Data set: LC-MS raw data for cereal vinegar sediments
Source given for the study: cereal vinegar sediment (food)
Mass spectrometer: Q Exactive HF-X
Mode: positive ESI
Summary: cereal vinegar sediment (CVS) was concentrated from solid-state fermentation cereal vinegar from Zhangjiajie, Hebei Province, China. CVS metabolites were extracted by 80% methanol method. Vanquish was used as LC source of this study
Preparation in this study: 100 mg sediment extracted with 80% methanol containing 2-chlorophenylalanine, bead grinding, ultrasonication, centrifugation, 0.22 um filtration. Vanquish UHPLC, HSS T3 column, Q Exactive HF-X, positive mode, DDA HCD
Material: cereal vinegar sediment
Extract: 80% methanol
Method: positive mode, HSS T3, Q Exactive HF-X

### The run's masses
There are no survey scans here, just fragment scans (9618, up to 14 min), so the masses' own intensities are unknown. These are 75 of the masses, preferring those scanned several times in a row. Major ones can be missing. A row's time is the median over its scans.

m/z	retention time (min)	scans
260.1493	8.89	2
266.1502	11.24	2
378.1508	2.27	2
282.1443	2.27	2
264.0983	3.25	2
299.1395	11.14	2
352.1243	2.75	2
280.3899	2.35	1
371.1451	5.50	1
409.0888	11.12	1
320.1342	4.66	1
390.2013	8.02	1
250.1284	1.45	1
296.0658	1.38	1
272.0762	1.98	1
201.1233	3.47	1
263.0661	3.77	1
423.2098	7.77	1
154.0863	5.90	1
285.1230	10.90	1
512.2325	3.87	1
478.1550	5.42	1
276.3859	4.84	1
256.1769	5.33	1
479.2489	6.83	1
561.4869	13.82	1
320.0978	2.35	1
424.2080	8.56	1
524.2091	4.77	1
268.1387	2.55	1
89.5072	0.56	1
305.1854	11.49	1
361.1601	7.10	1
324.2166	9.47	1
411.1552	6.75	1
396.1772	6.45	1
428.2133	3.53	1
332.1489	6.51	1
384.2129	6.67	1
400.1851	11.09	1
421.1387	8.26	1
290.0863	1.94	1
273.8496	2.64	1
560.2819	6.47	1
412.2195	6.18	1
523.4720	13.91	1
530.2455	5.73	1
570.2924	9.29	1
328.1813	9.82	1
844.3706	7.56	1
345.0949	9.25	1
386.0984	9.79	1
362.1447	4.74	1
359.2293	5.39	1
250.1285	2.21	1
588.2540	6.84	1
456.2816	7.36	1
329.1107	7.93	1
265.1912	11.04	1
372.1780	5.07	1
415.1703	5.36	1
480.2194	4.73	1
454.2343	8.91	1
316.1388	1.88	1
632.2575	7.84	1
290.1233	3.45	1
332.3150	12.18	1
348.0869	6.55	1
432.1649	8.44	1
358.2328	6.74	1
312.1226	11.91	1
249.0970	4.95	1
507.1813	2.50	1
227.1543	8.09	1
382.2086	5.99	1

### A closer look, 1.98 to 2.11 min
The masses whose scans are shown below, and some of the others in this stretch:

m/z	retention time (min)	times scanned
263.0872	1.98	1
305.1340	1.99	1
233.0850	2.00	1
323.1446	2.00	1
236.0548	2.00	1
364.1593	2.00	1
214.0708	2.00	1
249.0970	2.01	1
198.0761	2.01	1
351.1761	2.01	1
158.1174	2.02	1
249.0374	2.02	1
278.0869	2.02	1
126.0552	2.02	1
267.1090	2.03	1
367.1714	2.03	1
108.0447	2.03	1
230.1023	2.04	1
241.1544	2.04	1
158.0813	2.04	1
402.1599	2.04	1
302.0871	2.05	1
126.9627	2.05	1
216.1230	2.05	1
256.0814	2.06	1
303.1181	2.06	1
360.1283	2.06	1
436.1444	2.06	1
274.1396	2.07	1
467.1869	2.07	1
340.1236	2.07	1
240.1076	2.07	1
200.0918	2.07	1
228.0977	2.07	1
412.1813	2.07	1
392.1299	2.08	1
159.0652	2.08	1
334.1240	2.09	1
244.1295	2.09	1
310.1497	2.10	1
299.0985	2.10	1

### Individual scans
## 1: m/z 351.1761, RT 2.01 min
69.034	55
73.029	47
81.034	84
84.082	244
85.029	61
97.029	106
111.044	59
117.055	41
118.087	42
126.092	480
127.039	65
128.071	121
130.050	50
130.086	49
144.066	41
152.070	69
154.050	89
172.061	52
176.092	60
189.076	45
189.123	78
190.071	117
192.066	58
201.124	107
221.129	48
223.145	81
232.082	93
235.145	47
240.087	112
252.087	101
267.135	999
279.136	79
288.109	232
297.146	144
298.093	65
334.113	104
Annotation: Fragment formulas: 297.146 C14H21N2O5+, 288.109 C12H18NO7+, 267.135 C13H19N2O4+, 128.071 C6H10NO2+, 126.092 C7H12NO+, 84.082 C5H10N+. Likely formula C14H26N2O8 ([M+H]+, ion C14H27N2O8+).

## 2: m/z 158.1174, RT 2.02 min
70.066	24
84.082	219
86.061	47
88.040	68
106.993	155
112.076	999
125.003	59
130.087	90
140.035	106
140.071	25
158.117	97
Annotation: Peaks explained: 130.087 C6H12NO2+, 112.076 C6H10NO+, 88.040 C3H6NO2+, 84.082 C5H10N+. Likely formula C8H15NO2 ([M+H]+, ion C8H16NO2+).

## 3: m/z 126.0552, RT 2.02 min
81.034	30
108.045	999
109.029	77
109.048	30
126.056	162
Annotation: Peaks explained: 109.029 C6H5O2+, 108.045 C6H6NO+. Ion formula C6H8NO2+; adduct and structure open.

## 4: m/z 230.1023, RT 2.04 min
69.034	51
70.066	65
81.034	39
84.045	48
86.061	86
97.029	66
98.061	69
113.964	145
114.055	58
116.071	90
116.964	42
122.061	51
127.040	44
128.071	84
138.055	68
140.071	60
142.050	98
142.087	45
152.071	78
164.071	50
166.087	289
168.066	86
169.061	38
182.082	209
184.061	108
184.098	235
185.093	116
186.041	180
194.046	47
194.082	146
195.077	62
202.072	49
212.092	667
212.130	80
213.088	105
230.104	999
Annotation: Fragment formulas: 212.092 C10H14NO4+, 166.087 C9H12NO2+. Ion formula C10H16NO5+; adduct and structure open.

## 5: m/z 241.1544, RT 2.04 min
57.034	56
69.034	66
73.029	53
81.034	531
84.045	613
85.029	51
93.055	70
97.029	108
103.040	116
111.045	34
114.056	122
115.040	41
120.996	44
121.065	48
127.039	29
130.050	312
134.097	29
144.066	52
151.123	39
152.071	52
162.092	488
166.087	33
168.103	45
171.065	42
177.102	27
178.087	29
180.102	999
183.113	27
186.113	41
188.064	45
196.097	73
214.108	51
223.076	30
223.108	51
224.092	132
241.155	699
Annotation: Fragments: 180.102 C10H14NO2+, 84.045 C4H6NO+, 81.034 C5H5O+. Ion formula C12H21N2O3+; adduct and structure open.

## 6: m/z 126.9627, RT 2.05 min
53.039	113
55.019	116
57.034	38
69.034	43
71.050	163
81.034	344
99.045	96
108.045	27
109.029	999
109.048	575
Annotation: No annotation.

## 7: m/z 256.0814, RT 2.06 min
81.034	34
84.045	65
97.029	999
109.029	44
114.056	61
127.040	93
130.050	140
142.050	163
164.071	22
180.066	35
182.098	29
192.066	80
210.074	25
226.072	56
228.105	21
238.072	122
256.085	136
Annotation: Peaks explained: 238.072 C11H12NO5+, 192.066 C10H10NO3+, 142.050 C6H8NO3+, 130.050 C5H8NO3+, 127.040 C6H7O3+, 97.029 C5H5O2+. Ion formula C11H14NO6+; adduct and structure open. Class: Carboxylic acids and derivatives.

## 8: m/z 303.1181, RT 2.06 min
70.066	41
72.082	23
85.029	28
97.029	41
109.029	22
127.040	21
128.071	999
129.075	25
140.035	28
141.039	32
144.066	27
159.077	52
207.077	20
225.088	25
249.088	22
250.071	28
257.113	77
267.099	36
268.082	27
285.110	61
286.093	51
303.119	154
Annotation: Fragments: 286.093 C12H16NO7+, 285.110 C12H17N2O6+, 159.077 C6H11N2O3+, 128.071 C6H10NO2+. Ion formula C12H19N2O7+; adduct and structure open. Class: Carboxylic acids and derivatives.

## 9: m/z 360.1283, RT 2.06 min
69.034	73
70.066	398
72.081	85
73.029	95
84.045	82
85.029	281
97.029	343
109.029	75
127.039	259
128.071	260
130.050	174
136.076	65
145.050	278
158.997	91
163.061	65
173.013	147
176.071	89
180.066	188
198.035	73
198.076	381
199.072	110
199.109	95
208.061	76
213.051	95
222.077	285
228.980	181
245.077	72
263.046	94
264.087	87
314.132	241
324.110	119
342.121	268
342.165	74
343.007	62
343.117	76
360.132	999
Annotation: Fragment formulas: 222.077 C11H12NO4+, 198.076 C9H12NO4+, 97.029 C5H5O2+, 70.066 C4H8N+. Best formula C15H21NO9 as [M+H]+; not identified further.

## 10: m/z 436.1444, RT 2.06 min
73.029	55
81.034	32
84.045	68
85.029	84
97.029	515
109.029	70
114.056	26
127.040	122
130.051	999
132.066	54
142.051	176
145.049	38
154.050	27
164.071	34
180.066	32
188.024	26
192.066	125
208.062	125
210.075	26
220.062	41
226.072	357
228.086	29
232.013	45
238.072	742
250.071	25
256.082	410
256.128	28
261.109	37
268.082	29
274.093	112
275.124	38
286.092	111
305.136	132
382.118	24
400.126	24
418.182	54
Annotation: Assigned ions: 238.072 C11H12NO5+, 130.051 C5H8NO3+, 97.029 C5H5O2+. Ion formula C17H26NO12+; adduct and structure open.

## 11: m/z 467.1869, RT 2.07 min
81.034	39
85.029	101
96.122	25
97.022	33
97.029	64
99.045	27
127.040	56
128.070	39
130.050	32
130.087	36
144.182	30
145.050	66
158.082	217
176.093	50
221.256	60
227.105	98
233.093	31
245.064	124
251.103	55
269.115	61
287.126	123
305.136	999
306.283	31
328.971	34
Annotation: Fragments: 305.136 C12H21N2O7+, 287.126 C12H19N2O6+, 158.082 C7H12NO3+. Ion formula C18H31N2O12+; adduct and structure open.

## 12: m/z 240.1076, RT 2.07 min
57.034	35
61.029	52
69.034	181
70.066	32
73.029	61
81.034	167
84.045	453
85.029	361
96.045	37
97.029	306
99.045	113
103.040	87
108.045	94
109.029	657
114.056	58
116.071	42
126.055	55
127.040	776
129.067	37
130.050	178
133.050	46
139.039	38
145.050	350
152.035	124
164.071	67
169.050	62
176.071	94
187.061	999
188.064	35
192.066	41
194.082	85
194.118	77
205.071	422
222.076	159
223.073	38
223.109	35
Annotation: Assigned product ions: 187.061 C8H11O5+, 127.040 C6H7O3+, 109.029 C6H5O2+. Ion formula C8H18NO7+; adduct and structure open.

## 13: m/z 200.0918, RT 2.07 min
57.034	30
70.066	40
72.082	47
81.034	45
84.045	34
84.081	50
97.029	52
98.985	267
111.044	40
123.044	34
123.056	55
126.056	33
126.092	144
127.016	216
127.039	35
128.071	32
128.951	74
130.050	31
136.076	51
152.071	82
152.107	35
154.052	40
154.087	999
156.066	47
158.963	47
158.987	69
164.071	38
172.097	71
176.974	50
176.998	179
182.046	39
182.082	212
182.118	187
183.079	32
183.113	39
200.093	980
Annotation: Peaks explained: 182.082 C9H12NO3+, 154.087 C8H12NO2+, 152.071 C8H10NO2+, 126.092 C7H12NO+. Ion formula C9H14NO4+; adduct and structure open.
Chance of each structure for C9H13NO4 [M+H]+: Anticapsin, NC(CC1CCC(=O)C2OC12)C(=O)O 0.05 | 5,5-dimethyl-3,4-dihydro-2H-pyridine-2,6-dicarboxylic acid, CC1(C)CCC(C(=O)O)N=C1C(=O)O 0.05 | not listed 0.90

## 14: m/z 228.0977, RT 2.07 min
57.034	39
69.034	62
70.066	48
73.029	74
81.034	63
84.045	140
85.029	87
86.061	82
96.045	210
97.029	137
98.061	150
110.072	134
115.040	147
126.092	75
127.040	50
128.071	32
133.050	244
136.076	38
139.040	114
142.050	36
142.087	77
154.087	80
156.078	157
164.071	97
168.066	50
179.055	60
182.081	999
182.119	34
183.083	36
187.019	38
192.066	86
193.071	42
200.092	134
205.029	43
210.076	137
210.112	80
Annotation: Fragment formulas: 156.078 C6H10N3O2+, 133.050 C5H9O4+, 96.045 C5H6NO+. Best ion formula, uncertain: C9H14N3O4+.

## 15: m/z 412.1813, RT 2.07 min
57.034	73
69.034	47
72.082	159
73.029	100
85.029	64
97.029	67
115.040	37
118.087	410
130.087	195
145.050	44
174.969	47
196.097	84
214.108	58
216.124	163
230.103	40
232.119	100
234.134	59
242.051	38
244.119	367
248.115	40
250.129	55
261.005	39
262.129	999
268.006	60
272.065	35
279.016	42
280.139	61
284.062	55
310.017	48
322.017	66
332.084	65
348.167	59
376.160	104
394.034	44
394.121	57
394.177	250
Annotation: Likely formula C16H29NO11 ([M+H]+, ion C16H30NO11+). Class: Carboxylic acids and derivatives.

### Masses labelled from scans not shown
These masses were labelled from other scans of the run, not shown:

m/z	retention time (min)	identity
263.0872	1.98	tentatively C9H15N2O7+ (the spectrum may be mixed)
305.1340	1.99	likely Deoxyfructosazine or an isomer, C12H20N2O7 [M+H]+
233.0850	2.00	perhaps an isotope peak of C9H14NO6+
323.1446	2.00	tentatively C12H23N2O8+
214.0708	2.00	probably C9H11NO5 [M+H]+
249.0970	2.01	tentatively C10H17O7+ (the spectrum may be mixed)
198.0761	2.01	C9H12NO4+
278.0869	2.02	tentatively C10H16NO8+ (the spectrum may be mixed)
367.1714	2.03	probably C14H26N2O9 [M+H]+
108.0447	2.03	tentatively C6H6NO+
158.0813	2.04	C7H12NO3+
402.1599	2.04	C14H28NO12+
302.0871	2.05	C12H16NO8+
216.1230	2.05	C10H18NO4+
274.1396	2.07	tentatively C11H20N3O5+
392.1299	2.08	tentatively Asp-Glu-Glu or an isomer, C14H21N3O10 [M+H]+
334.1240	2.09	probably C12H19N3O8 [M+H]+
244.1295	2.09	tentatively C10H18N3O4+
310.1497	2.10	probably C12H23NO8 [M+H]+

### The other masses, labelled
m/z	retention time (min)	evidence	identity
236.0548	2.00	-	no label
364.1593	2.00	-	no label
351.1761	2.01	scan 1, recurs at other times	probably C14H26N2O8 [M+H]+ (perhaps background, or a peak's tail)
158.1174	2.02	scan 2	probably C8H15NO2 [M+H]+
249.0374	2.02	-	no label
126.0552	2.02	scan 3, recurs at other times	C6H8NO2+ (perhaps background, or a peak's tail)
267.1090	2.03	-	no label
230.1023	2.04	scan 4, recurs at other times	C10H16NO5+ (perhaps background, or a peak's tail)
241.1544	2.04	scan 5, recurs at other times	C12H21N2O3+ (perhaps background, or a peak's tail)
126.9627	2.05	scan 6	no label
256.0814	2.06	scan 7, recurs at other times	C11H14NO6+ (perhaps background, or a peak's tail)
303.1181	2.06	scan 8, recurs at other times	C12H19N2O7+ (perhaps background, or a peak's tail)
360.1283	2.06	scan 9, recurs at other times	probably C15H21NO9 [M+H]+ (perhaps background, or a peak's tail)
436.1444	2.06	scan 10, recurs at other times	C17H26NO12+ (perhaps background, or a peak's tail)
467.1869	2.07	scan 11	C18H31N2O12+
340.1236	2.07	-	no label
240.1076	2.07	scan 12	C8H18NO7+
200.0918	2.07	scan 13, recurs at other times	C9H14NO4+ (perhaps background, or a peak's tail)
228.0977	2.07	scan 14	tentatively C9H14N3O4+
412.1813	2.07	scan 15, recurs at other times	probably C16H29NO11 [M+H]+ (perhaps background, or a peak's tail)
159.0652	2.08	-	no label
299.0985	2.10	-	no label